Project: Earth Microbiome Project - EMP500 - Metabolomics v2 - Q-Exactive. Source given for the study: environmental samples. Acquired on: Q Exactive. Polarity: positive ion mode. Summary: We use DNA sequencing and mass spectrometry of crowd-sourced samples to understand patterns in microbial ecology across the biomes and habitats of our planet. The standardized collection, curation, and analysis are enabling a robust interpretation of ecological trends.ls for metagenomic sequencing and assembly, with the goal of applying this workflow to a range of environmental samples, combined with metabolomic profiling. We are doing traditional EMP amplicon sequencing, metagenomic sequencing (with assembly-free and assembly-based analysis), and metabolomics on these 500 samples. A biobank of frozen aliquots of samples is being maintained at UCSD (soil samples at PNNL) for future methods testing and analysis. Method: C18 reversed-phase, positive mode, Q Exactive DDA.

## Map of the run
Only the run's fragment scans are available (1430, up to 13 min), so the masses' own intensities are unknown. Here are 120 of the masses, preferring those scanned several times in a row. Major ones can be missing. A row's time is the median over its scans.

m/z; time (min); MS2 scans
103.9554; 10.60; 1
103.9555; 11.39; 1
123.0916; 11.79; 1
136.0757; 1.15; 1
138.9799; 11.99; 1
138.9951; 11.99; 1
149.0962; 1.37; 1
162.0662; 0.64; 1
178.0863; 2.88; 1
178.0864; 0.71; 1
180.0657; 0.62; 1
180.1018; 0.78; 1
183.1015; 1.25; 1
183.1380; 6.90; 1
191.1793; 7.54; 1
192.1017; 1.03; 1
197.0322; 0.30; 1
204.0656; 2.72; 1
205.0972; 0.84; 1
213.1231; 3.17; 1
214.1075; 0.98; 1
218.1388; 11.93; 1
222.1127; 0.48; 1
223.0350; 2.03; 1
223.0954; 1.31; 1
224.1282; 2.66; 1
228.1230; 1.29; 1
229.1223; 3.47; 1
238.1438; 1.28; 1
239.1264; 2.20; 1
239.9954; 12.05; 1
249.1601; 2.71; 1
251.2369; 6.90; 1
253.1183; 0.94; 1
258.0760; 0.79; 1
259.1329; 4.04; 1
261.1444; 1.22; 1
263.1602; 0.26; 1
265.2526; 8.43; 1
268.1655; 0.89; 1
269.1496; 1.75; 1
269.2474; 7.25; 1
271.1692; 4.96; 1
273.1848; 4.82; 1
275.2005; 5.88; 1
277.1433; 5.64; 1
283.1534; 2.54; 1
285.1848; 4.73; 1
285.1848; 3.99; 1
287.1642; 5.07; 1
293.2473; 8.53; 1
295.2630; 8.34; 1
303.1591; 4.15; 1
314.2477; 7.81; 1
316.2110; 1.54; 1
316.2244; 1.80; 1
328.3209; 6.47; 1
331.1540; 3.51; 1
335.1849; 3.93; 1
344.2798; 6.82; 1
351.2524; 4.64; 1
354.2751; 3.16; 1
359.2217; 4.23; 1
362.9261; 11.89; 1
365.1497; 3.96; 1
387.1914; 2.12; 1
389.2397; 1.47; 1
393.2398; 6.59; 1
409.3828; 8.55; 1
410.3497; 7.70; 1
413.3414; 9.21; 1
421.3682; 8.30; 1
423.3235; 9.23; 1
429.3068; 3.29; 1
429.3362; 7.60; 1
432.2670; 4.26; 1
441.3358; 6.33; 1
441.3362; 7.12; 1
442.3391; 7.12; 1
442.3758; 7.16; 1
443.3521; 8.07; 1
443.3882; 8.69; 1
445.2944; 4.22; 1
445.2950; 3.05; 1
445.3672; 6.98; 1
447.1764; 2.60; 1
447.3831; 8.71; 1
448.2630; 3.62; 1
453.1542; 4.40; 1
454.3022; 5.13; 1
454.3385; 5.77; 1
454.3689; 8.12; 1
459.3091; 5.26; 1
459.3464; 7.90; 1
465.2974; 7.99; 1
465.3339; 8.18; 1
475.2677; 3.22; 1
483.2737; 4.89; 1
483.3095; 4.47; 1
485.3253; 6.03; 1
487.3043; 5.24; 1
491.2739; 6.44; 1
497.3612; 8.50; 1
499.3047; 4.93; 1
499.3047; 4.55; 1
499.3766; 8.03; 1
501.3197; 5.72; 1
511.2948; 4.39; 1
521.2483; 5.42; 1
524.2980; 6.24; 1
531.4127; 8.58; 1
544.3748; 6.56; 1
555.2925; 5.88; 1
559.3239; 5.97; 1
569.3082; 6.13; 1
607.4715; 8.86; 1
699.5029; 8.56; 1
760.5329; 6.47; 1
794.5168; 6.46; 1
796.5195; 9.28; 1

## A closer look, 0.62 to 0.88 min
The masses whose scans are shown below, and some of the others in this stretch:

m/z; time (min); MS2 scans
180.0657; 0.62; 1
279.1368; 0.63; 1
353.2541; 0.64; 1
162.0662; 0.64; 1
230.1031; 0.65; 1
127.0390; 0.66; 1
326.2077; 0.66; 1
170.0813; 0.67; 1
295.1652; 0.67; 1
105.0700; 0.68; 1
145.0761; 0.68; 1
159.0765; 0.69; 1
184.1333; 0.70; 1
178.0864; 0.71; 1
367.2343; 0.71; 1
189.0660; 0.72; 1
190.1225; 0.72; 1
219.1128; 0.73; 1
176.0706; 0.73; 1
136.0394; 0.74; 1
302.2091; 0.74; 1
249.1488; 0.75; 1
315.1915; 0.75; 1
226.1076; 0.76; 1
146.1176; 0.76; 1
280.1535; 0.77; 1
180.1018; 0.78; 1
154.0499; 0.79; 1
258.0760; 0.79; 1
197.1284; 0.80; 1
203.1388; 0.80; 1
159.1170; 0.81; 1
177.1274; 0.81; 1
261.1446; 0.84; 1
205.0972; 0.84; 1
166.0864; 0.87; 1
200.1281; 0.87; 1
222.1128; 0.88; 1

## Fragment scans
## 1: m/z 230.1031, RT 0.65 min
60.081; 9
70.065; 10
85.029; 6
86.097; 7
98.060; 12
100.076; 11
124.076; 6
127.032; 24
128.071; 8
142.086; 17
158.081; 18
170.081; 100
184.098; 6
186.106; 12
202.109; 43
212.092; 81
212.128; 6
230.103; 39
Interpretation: Ion formula probably C10H16NO5+. This spectrum alone may not be enough to confirm it. Estimated probability 0.73.
Fragment ions: 60.081 C3H10N+ | 70.065 C4H8N+ | 85.029 C4H5O2+ | 86.097 C5H12N+ | 98.060 C5H8NO+ | 100.076 C5H10NO+ | 124.076 C7H10NO+ | 128.071 C6H10NO2+ | 142.086 C7H12NO2+ | 158.081 C7H12NO3+ | 170.081 C8H12NO3+ | 212.092 C10H14NO4+ | 230.103 precursor

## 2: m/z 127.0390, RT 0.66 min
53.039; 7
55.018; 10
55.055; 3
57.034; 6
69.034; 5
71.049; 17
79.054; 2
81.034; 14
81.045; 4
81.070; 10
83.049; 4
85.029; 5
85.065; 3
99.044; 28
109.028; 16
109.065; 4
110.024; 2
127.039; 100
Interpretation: Ion formula C6H7O3+; adduct and structure open. Estimated probability 1.00.
Fragment ions: 53.039 C4H5+ | 55.018 C3H3O+ | 55.055 C4H7+ | 57.034 C3H5O+ | 69.034 C4H5O+ | 71.049 C4H7O+ | 81.034 C5H5O+ | 83.049 C5H7O+ | 85.029 C4H5O2+ | 99.044 C5H7O2+ | 109.028 C6H5O2+ | 127.039 precursor

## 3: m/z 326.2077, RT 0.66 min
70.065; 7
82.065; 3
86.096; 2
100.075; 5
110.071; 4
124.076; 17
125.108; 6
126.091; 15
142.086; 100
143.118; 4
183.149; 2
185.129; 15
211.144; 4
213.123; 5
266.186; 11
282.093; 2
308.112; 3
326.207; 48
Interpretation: Likely formula C16H27N3O4 ([M+H]+, ion C16H28N3O4+). This scan alone may not settle the call. Estimated probability 0.81.
Ranked candidates for C16H27N3O4 [M+H]+: Ile-Pro-Pro, CCC(C)C(N)C(=O)N1CCCC1C(=O)N1CCCC1C(=O)O: 45% | Leu-Pro-Pro, CC(C)CC(N)C(=O)N1CCCC1C(=O)N1CCCC1C(=O)O: 10% | not listed: 45%
Fragment ions: 70.065 C4H8N+ | 100.075 C5H10NO+ | 124.076 C7H10NO+ | 125.108 C7H13N2+ | 126.091 C7H12NO+ | 142.086 C7H12NO2+ | 185.129 C9H17N2O2+ | 213.123 C10H17N2O3+ | 266.186 C14H24N3O2+ | 326.207 precursor

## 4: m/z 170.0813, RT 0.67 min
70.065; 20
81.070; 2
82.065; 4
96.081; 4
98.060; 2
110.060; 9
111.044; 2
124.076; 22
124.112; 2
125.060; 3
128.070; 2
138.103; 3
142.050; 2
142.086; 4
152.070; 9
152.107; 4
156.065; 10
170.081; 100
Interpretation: Ion formula C8H12NO3+; adduct and structure open. Estimated probability 1.00.
Fragment ions: 70.065 C4H8N+ | 81.070 C6H9+ | 82.065 C5H8N+ | 96.081 C6H10N+ | 98.060 C5H8NO+ | 110.060 C6H8NO+ | 111.044 C6H7O2+ | 124.076 C7H10NO+ | 125.060 C7H9O2+ | 128.070 C6H10NO2+ | 142.050 C6H8NO3+ | 142.086 C7H12NO2+ | 152.070 C8H10NO2+ | 156.065 C7H10NO3+ | 170.081 precursor

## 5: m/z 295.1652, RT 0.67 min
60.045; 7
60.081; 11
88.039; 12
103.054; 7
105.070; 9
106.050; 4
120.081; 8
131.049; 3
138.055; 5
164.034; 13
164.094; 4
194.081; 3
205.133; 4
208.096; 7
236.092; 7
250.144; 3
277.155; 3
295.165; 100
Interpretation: Ion formula C15H23N2O4+; adduct and structure open. Estimated probability 0.96.
Fragment ions: 60.045 C2H6NO+ | 60.081 C3H10N+ | 88.039 C3H6NO2+ | 103.054 C8H7+ | 105.070 C8H9+ | 106.050 C3H8NO3+ | 120.081 C8H10N+ | 131.049 C9H7O+ | 138.055 C7H8NO2+ | 164.034 C8H6NO3+ | 164.094 C9H12N2O+• | 194.081 C10H12NO3+ | 205.133 C12H17N2O+ | 208.096 C11H14NO3+ | 236.092 C12H14NO4+ | 250.144 C14H20NO3+ | 277.155 C15H21N2O3+ | 295.165 precursor

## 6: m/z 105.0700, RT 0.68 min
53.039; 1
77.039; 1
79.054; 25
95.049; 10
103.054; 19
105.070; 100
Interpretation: Ion formula C8H9+; adduct and structure open.

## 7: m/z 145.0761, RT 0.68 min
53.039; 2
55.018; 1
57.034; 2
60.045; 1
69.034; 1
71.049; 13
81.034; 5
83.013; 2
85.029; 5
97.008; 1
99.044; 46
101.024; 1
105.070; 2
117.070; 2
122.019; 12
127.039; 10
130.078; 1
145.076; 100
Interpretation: Ion formula probably C9H9N2+. This ion alone may not settle the call.

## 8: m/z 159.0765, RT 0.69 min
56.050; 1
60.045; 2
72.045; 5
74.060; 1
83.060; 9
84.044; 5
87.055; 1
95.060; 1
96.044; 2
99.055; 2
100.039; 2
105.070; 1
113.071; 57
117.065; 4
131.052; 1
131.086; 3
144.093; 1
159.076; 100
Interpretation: C6H10N2O3, seen as [M+H]+. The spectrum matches 5-hydroxyectoine, CC1=NC(C(=O)O)C(O)CN1 (MSI level 2).
Fragment ions: 56.050 C3H6N+ | 60.045 C2H6NO+ | 72.045 C3H6NO+ | 83.060 C4H7N2+ | 84.044 C4H6NO+ | 95.060 C5H7N2+ | 96.044 C5H6NO+ | 99.055 C4H7N2O+ | 100.039 C4H6NO2+ | 113.071 C5H9N2O+ | 117.065 C4H9N2O2+ | 159.076 precursor

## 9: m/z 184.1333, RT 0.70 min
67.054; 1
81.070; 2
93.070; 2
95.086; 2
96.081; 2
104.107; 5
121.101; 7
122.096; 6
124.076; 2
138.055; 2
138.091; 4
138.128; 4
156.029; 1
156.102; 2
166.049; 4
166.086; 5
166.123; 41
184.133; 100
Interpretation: Ion formula C10H18NO2+; adduct and structure open. Estimated probability 1.00.
Fragment ions: 81.070 C6H9+ | 93.070 C7H9+ | 95.086 C7H11+ | 104.107 C5H14NO+ | 122.096 C8H12N+ | 124.076 C7H10NO+ | 138.091 C8H12NO+ | 138.128 C9H16N+ | 156.102 C8H14NO2+ | 166.123 C10H16NO+ | 184.133 precursor

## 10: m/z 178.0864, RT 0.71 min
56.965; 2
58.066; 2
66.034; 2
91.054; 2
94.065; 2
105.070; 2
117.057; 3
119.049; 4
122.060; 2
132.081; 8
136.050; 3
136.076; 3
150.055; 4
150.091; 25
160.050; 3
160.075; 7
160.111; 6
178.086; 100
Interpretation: Ion formula C10H12NO2+; adduct and structure open. Estimated probability 0.97.
Fragment ions: 58.066 C3H8N+ | 66.034 C4H4N+ | 91.054 C7H7+ | 94.065 C6H8N+ | 105.070 C8H9+ | 117.057 C8H7N+• | 119.049 C8H7O+ | 122.060 C7H8NO+ | 132.081 C9H10N+ | 136.076 C8H10NO+ | 150.055 C8H8NO2+ | 150.091 C9H12NO+ | 160.075 C10H10NO+ | 178.086 precursor

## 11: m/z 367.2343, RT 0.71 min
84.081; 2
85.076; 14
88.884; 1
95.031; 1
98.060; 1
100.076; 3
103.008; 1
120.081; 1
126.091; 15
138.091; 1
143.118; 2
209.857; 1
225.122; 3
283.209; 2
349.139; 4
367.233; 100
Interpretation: Fragments with one fitting formula: 143.118 C7H15N2O+, 138.091 C8H12NO+, 126.091 C7H12NO+, 120.081 C8H10N+, 100.076 C5H10NO+, 98.060 C5H8NO+, 85.076 C4H9N2+, 84.081 C5H10N+. Formula candidates: C18H31N4O4+, score 0.28.

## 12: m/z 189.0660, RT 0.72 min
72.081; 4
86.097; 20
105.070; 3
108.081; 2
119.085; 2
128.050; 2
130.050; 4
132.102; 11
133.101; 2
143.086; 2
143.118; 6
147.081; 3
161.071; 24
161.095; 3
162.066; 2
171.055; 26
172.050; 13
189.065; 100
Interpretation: Likely formula C10H8N2O2 ([M+H]+, ion C10H9N2O2+).

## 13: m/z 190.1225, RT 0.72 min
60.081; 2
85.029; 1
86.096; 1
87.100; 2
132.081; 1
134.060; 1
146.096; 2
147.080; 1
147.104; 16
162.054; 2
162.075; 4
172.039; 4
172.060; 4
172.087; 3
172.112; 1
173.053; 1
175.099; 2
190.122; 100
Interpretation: Likely formula C12H15NO ([M+H]+, ion C12H16NO+). Estimated probability 0.79.
Fragment ions: 60.081 C3H10N+ | 86.096 C5H12N+ | 132.081 C9H10N+ | 134.060 C8H8NO+ | 146.096 C10H12N+ | 147.080 C10H11O+ | 147.104 C10H13N+• | 172.112 C12H14N+ | 175.099 C11H13NO+• | 190.122 precursor

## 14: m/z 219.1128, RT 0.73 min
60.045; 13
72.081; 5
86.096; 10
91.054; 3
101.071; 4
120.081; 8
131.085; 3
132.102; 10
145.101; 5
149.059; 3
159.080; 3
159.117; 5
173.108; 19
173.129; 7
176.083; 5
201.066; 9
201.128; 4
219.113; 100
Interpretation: Likely formula C12H14N2O2 ([M+H]+, ion C12H15N2O2+). Estimated probability 0.79.
Fragment ions: 60.045 C2H6NO+ | 72.081 C4H10N+ | 91.054 C7H7+ | 101.071 C4H9N2O+ | 120.081 C8H10N+ | 131.085 C10H11+ | 149.059 C9H9O2+ | 159.080 C11H11O+ | 173.108 C11H13N2+ | 176.083 C11H12O2+• | 219.113 precursor

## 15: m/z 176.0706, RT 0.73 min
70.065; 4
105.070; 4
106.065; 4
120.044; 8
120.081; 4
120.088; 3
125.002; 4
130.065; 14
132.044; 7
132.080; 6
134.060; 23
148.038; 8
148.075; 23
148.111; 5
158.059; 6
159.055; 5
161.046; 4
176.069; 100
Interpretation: Likely formula C10H9NO2 ([M+H]+, ion C10H10NO2+). Estimated probability 0.80.
Ranked candidates for C10H9NO2 [M+H]+: 5-Hydroxyindoleacetaldehyde, O=CCc1c[nH]c2ccc(O)cc12: 7% | ON=C1c2ccccc2OC12CC2: 4% | not listed: 89%
Fragment ions: 105.070 C8H9+ | 106.065 C7H8N+ | 120.044 C7H6NO+ | 120.081 C8H10N+ | 130.065 C9H8N+ | 132.044 C8H6NO+ | 132.080 C9H10N+ | 134.060 C8H8NO+ | 148.038 C8H6NO2+ | 148.075 C9H10NO+ | 158.059 C10H8NO+ | 161.046 C9H7NO2+• | 176.069 precursor

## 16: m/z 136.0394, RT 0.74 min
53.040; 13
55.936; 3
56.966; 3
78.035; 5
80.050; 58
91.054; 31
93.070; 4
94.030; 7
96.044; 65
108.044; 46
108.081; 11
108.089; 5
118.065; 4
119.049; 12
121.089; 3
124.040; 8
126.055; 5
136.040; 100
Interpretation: Ion formula C7H6NO2+; adduct and structure open. Estimated probability 0.98.
Ranked candidates for C7H7NO3 [M+H-H2O]+: 5-Aminosalicylic acid, Nc1ccc(O)c(C(=O)O)c1: 26% | 3-amino-4-hydroxybenzoic acid, Nc1cc(C(=O)O)ccc1O: 3% | 3-aminosalicylic acid, Nc1cccc(C(=O)O)c1O: 3% | not listed: 68%
Fragment ions: 94.030 C5H4NO+ | 108.044 C6H6NO+ | 136.040 precursor

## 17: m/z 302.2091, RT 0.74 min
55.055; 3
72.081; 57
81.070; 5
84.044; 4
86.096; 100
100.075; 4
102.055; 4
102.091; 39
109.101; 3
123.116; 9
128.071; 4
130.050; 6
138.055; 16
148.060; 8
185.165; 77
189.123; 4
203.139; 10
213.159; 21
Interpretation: Ion formula probably C14H28N3O4+. Estimated probability 0.63.
Ranked candidates for C14H27N3O4 [M+H]+: Leu-Val-Ala, CC(C)CC(N)C(=O)NC(C(=O)NC(C)C(=O)O)C(C)C: 9% | Leu-Ala-Val, CC(C)CC(N)C(=O)NC(C)C(=O)NC(C(=O)O)C(C)C: 8% | Ile-Val-Ala, CCC(C)C(N)C(=O)NC(C(=O)NC(C)C(=O)O)C(C)C: 6% | Val-Leu-Ala, CC(C)CC(NC(=O)C(N)C(C)C)C(=O)NC(C)C(=O)O: 6% | Val-Ile-Ala, CCC(C)C(NC(=O)C(N)C(C)C)C(=O)NC(C)C(=O)O: 6% | not listed: 65%
Fragment ions: 72.081 C4H10N+ | 81.070 C6H9+ | 84.044 C4H6NO+ | 86.096 C5H12N+ | 100.075 C5H10NO+ | 102.055 C4H8NO2+ | 102.091 C5H12NO+ | 130.050 C5H8NO3+ | 138.055 C7H8NO2+ | 148.060 C5H10NO4+ | 185.165 C10H21N2O+ | 203.139 C9H19N2O3+ | 213.159 C11H21N2O2+

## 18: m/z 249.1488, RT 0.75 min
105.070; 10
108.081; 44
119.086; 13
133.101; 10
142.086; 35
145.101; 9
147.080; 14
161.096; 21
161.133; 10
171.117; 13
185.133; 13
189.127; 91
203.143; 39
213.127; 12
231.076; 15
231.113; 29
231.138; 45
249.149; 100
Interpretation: Ion formula C15H21O3+; adduct and structure open. Estimated probability 0.99.
Ranked candidates for C15H20O3 [M+H]+: Terrecyclic Acid, C=C1C(=O)CC2C3CCC(C(=O)O)C12CC3(C)C: 6% | C=C1C(=O)CC2C3CCC(C(=O)O)C12C(C)(C)C3: 5% | CC1(C)CC2CC2(C)C2=CC(=O)OC3(C)OC23C1: 4% | not listed: 85%
Fragment ions: 105.070 C8H9+ | 119.086 C9H11+ | 147.080 C10H11O+ | 161.096 C11H13O+ | 171.117 C13H15+ | 185.133 C14H17+ | 189.127 C13H17O+ | 203.143 C14H19O+ | 213.127 C15H17O+ | 231.138 C15H19O2+ | 249.149 precursor

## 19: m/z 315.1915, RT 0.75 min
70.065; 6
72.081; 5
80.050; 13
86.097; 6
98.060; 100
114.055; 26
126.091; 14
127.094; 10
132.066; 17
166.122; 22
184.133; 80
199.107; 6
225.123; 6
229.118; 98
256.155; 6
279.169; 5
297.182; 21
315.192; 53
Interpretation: Likely formula C15H26N2O5 ([M+H]+, ion C15H27N2O5+). Estimated probability 0.78.
Fragment ions: 70.065 C4H8N+ | 72.081 C4H10N+ | 80.050 C5H6N+ | 86.097 C5H12N+ | 98.060 C5H8NO+ | 114.055 C5H8NO2+ | 126.091 C7H12NO+ | 132.066 C5H10NO3+ | 166.122 C10H16NO+ | 184.133 C10H18NO2+ | 199.107 C9H15N2O3+ | 225.123 C11H17N2O3+ | 229.118 C10H17N2O4+ | 256.155 C13H22NO4+ | 279.169 C15H23N2O3+ | 315.192 precursor

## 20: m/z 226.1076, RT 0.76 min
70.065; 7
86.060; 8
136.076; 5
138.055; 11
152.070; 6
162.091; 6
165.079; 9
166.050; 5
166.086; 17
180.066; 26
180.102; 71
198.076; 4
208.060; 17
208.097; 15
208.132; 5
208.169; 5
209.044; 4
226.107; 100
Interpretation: Likely formula C11H15NO4 ([M+H]+, ion C11H16NO4+). Estimated probability 0.82.
Fragment ions: 70.065 C4H8N+ | 86.060 C4H8NO+ | 136.076 C8H10NO+ | 138.055 C7H8NO2+ | 152.070 C8H10NO2+ | 162.091 C10H12NO+ | 165.079 C9H11NO2+• | 166.050 C8H8NO3+ | 166.086 C9H12NO2+ | 180.066 C9H10NO3+ | 180.102 C10H14NO2+ | 198.076 C9H12NO4+ | 208.097 C11H14NO3+ | 226.107 precursor

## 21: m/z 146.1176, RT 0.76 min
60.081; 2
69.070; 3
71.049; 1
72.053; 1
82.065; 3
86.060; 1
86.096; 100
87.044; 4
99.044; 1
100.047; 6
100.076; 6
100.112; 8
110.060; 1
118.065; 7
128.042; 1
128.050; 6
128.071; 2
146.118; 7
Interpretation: Ion formula C7H16NO2+; adduct and structure open. Estimated probability 1.00. Likely class: Carboxylic acids and derivatives.
Fragment ions: 86.096 C5H12N+ | 100.076 C5H10NO+ | 100.112 C6H14N+ | 146.118 precursor

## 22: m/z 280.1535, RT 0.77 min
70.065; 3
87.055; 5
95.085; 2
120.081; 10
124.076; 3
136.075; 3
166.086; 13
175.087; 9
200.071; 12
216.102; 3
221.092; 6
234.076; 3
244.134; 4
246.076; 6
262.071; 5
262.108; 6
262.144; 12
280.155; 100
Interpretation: Formula candidates: C15H22NO4+, score 0.83. If right, neutral C15H21NO4, [M+H]+. Under C15H22NO4+: fragment formulas: 262.144 C15H20NO3+, 244.134 C15H18NO2+, 216.102 C13H14NO2+, 200.071 C12H10NO2+, 166.086 C9H12NO2+, 136.075 C8H10NO+, 124.076 C7H10NO+, 120.081 C8H10N+, 95.085 C7H11+, 70.065 C4H8N+.

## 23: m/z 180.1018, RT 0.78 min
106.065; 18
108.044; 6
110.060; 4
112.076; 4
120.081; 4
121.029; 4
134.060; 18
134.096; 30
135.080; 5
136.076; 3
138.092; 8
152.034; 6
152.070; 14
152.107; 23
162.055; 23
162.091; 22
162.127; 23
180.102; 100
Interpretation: Likely formula C10H13NO2 ([M+H]+, ion C10H14NO2+). Estimated probability 0.76.
Fragment ions: 106.065 C7H8N+ | 108.044 C6H6NO+ | 110.060 C6H8NO+ | 112.076 C6H10NO+ | 120.081 C8H10N+ | 121.029 C7H5O2+ | 134.060 C8H8NO+ | 134.096 C9H12N+ | 135.080 C9H11O+ | 136.076 C8H10NO+ | 138.092 C8H12NO+ | 152.070 C8H10NO2+ | 152.107 C9H14NO+ | 162.091 C10H12NO+ | 180.102 precursor

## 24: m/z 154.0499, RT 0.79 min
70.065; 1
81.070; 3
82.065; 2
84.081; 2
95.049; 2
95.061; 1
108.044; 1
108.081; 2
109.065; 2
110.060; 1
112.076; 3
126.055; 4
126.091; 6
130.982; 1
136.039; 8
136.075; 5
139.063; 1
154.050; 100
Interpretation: Likely formula C7H7NO3 ([M+H]+, ion C7H8NO3+).

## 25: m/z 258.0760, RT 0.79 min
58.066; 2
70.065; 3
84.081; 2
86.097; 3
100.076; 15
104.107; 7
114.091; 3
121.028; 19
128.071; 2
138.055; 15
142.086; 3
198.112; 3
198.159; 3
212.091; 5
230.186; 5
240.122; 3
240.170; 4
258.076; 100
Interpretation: Ion formula probably C14H12NO4+.

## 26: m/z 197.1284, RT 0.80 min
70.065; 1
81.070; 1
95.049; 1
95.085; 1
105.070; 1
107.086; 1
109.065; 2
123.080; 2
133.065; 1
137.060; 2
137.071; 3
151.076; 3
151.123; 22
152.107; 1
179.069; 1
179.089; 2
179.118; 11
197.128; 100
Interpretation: Likely formula C10H16N2O2 ([M+H]+, ion C10H17N2O2+). Estimated probability 0.82.
Fragment ions: 70.065 C4H8N+ | 95.049 C6H7O+ | 95.085 C7H11+ | 105.070 C8H9+ | 107.086 C8H11+ | 109.065 C7H9O+ | 123.080 C8H11O+ | 133.065 C9H9O+ | 137.060 C8H9O2+ | 137.071 C7H9N2O+ | 151.076 C9H11O2+ | 151.123 C9H15N2+ | 152.107 C9H14NO+ | 179.118 C10H15N2O+ | 197.128 precursor

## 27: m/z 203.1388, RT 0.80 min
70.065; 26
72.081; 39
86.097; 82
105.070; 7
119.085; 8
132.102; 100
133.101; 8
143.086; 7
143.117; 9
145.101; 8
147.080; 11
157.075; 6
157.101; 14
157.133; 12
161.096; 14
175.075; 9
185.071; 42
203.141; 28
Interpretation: Likely formula C9H18N2O3 ([M+H]+, ion C9H19N2O3+). Estimated probability 0.92.
Ranked candidates for C9H18N2O3 [M+H]+: Ala-Ile, CCC(C)C(NC(=O)C(C)N)C(=O)O: 44% | Ala-Leu, CC(C)CC(NC(=O)C(C)N)C(=O)O: 16% | not listed: 40%
Fragment ions: 70.065 C4H8N+ | 72.081 C4H10N+ | 86.097 C5H12N+ | 105.070 C8H9+ | 132.102 C6H14NO2+ | 143.117 C7H15N2O+ | 157.133 C8H17N2O+ | 203.141 precursor

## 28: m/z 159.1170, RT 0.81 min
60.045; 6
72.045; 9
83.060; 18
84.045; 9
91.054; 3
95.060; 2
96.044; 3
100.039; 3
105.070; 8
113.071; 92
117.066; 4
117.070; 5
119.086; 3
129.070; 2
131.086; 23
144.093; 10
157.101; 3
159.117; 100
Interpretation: Ion formula C12H15+; adduct and structure open. This ion alone may not settle the call.

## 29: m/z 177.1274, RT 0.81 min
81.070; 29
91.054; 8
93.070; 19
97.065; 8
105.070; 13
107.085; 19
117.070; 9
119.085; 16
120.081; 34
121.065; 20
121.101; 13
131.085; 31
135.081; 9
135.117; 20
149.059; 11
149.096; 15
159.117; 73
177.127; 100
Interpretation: Neutral losses: C2H4 to 149.096, C3H6 to 135.081, C2H6O to 131.085, C4H8 to 121.065. Fragments with one fitting formula: 149.096 C10H13O+, 135.081 C9H11O+, 131.085 C10H11+, 121.065 C8H9O+, 120.081 C8H10N+, 119.085 C9H11+, 117.070 C9H9+, 107.085 C8H11+, 105.070 C8H9+, 97.065 C6H9O+, 93.070 C7H9+, 91.054 C7H7+, 81.070 C6H9+. Often a marker: 120.081 (phenylalanine immonium); isomers are possible.

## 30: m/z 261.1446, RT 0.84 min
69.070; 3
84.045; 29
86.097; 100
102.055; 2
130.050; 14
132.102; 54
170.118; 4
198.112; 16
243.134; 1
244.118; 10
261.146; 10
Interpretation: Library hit: gamma-Glutamylleucine; C11H20N2O5; [M+H]+; NC(CCC(=O)NC(CC(C)C)C(=O)O)C(=O)O. Regioisomers cannot be ruled out by MS2. Compound class: Carboxylic acids and derivatives.
Fragment ions: 84.045 C4H6NO+ | 86.097 C5H12N+ | 102.055 C4H8NO2+ | 130.050 C5H8NO3+ | 132.102 C6H14NO2+ | 170.118 C9H16NO2+ | 198.112 C10H16NO3+ | 243.134 C11H19N2O4+ | 244.118 C11H18NO5+ | 261.146 precursor

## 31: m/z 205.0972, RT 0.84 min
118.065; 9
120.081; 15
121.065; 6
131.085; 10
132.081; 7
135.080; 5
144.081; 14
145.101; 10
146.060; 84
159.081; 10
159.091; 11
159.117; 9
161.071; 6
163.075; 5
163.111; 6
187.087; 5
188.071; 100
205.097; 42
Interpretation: Likely formula C11H12N2O2 ([M+H]+, ion C11H13N2O2+). Estimated probability 1.00.
Fragment ions: 118.065 C8H8N+ | 120.081 C8H10N+ | 121.065 C8H9O+ | 131.085 C10H11+ | 132.081 C9H10N+ | 135.080 C9H11O+ | 144.081 C10H10N+ | 146.060 C9H8NO+ | 159.091 C10H11N2+ | 161.071 C9H9N2O+ | 163.075 C10H11O2+ | 187.087 C11H11N2O+ | 188.071 C11H10NO2+ | 205.097 precursor

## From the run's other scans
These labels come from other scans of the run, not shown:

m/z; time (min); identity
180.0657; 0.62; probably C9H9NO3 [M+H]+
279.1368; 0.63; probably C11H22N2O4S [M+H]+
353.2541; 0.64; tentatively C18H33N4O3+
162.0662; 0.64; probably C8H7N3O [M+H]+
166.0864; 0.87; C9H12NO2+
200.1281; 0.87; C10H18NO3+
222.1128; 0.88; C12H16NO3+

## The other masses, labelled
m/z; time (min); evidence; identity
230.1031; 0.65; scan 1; tentatively C10H16NO5+
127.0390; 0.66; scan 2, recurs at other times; C6H7O3+ (perhaps background, or a peak's tail)
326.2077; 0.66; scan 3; probably C16H27N3O4 [M+H]+
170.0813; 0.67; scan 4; C8H12NO3+
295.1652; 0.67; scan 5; C15H23N2O4+
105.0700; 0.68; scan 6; probably C8H9+
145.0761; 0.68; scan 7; tentatively C9H9N2+
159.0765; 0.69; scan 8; putatively 5-hydroxyectoine, C6H10N2O3 [M+H]+
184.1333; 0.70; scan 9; C10H18NO2+
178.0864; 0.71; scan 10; C10H12NO2+
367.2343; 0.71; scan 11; no label
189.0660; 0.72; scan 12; probably C10H8N2O2 [M+H]+
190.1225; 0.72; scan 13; probably C12H15NO [M+H]+
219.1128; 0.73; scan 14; probably C12H14N2O2 [M+H]+
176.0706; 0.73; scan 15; probably C10H9NO2 [M+H]+
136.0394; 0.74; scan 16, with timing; probably [M+H-H2O]+ of the molecule that gives 154.0499 (C7H7NO3)
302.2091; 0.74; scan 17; tentatively C14H28N3O4+
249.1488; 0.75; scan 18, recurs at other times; C15H21O3+ (perhaps background, or a peak's tail)
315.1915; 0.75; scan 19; probably C15H26N2O5 [M+H]+
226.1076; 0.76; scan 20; probably C11H15NO4 [M+H]+
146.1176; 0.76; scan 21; C7H16NO2+
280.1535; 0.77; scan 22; no label
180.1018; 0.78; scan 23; probably C10H13NO2 [M+H]+
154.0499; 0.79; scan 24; probably C7H7NO3 [M+H]+
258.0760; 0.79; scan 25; tentatively C14H12NO4+
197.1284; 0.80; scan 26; probably C10H16N2O2 [M+H]+
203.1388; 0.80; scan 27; probably C9H18N2O3 [M+H]+
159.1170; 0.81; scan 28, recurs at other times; probably C12H15+ (perhaps background, or a peak's tail)
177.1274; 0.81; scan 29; no label
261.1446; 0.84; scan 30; putatively gamma-Glutamylleucine or an isomer, C11H20N2O5 [M+H]+
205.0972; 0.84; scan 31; probably C11H12N2O2 [M+H]+

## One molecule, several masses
- At 0.79 min, 2 masses probably come from one molecule, C7H7NO3: 154.0499 [M+H]+ and 136.0394 [M+H-H2O]+.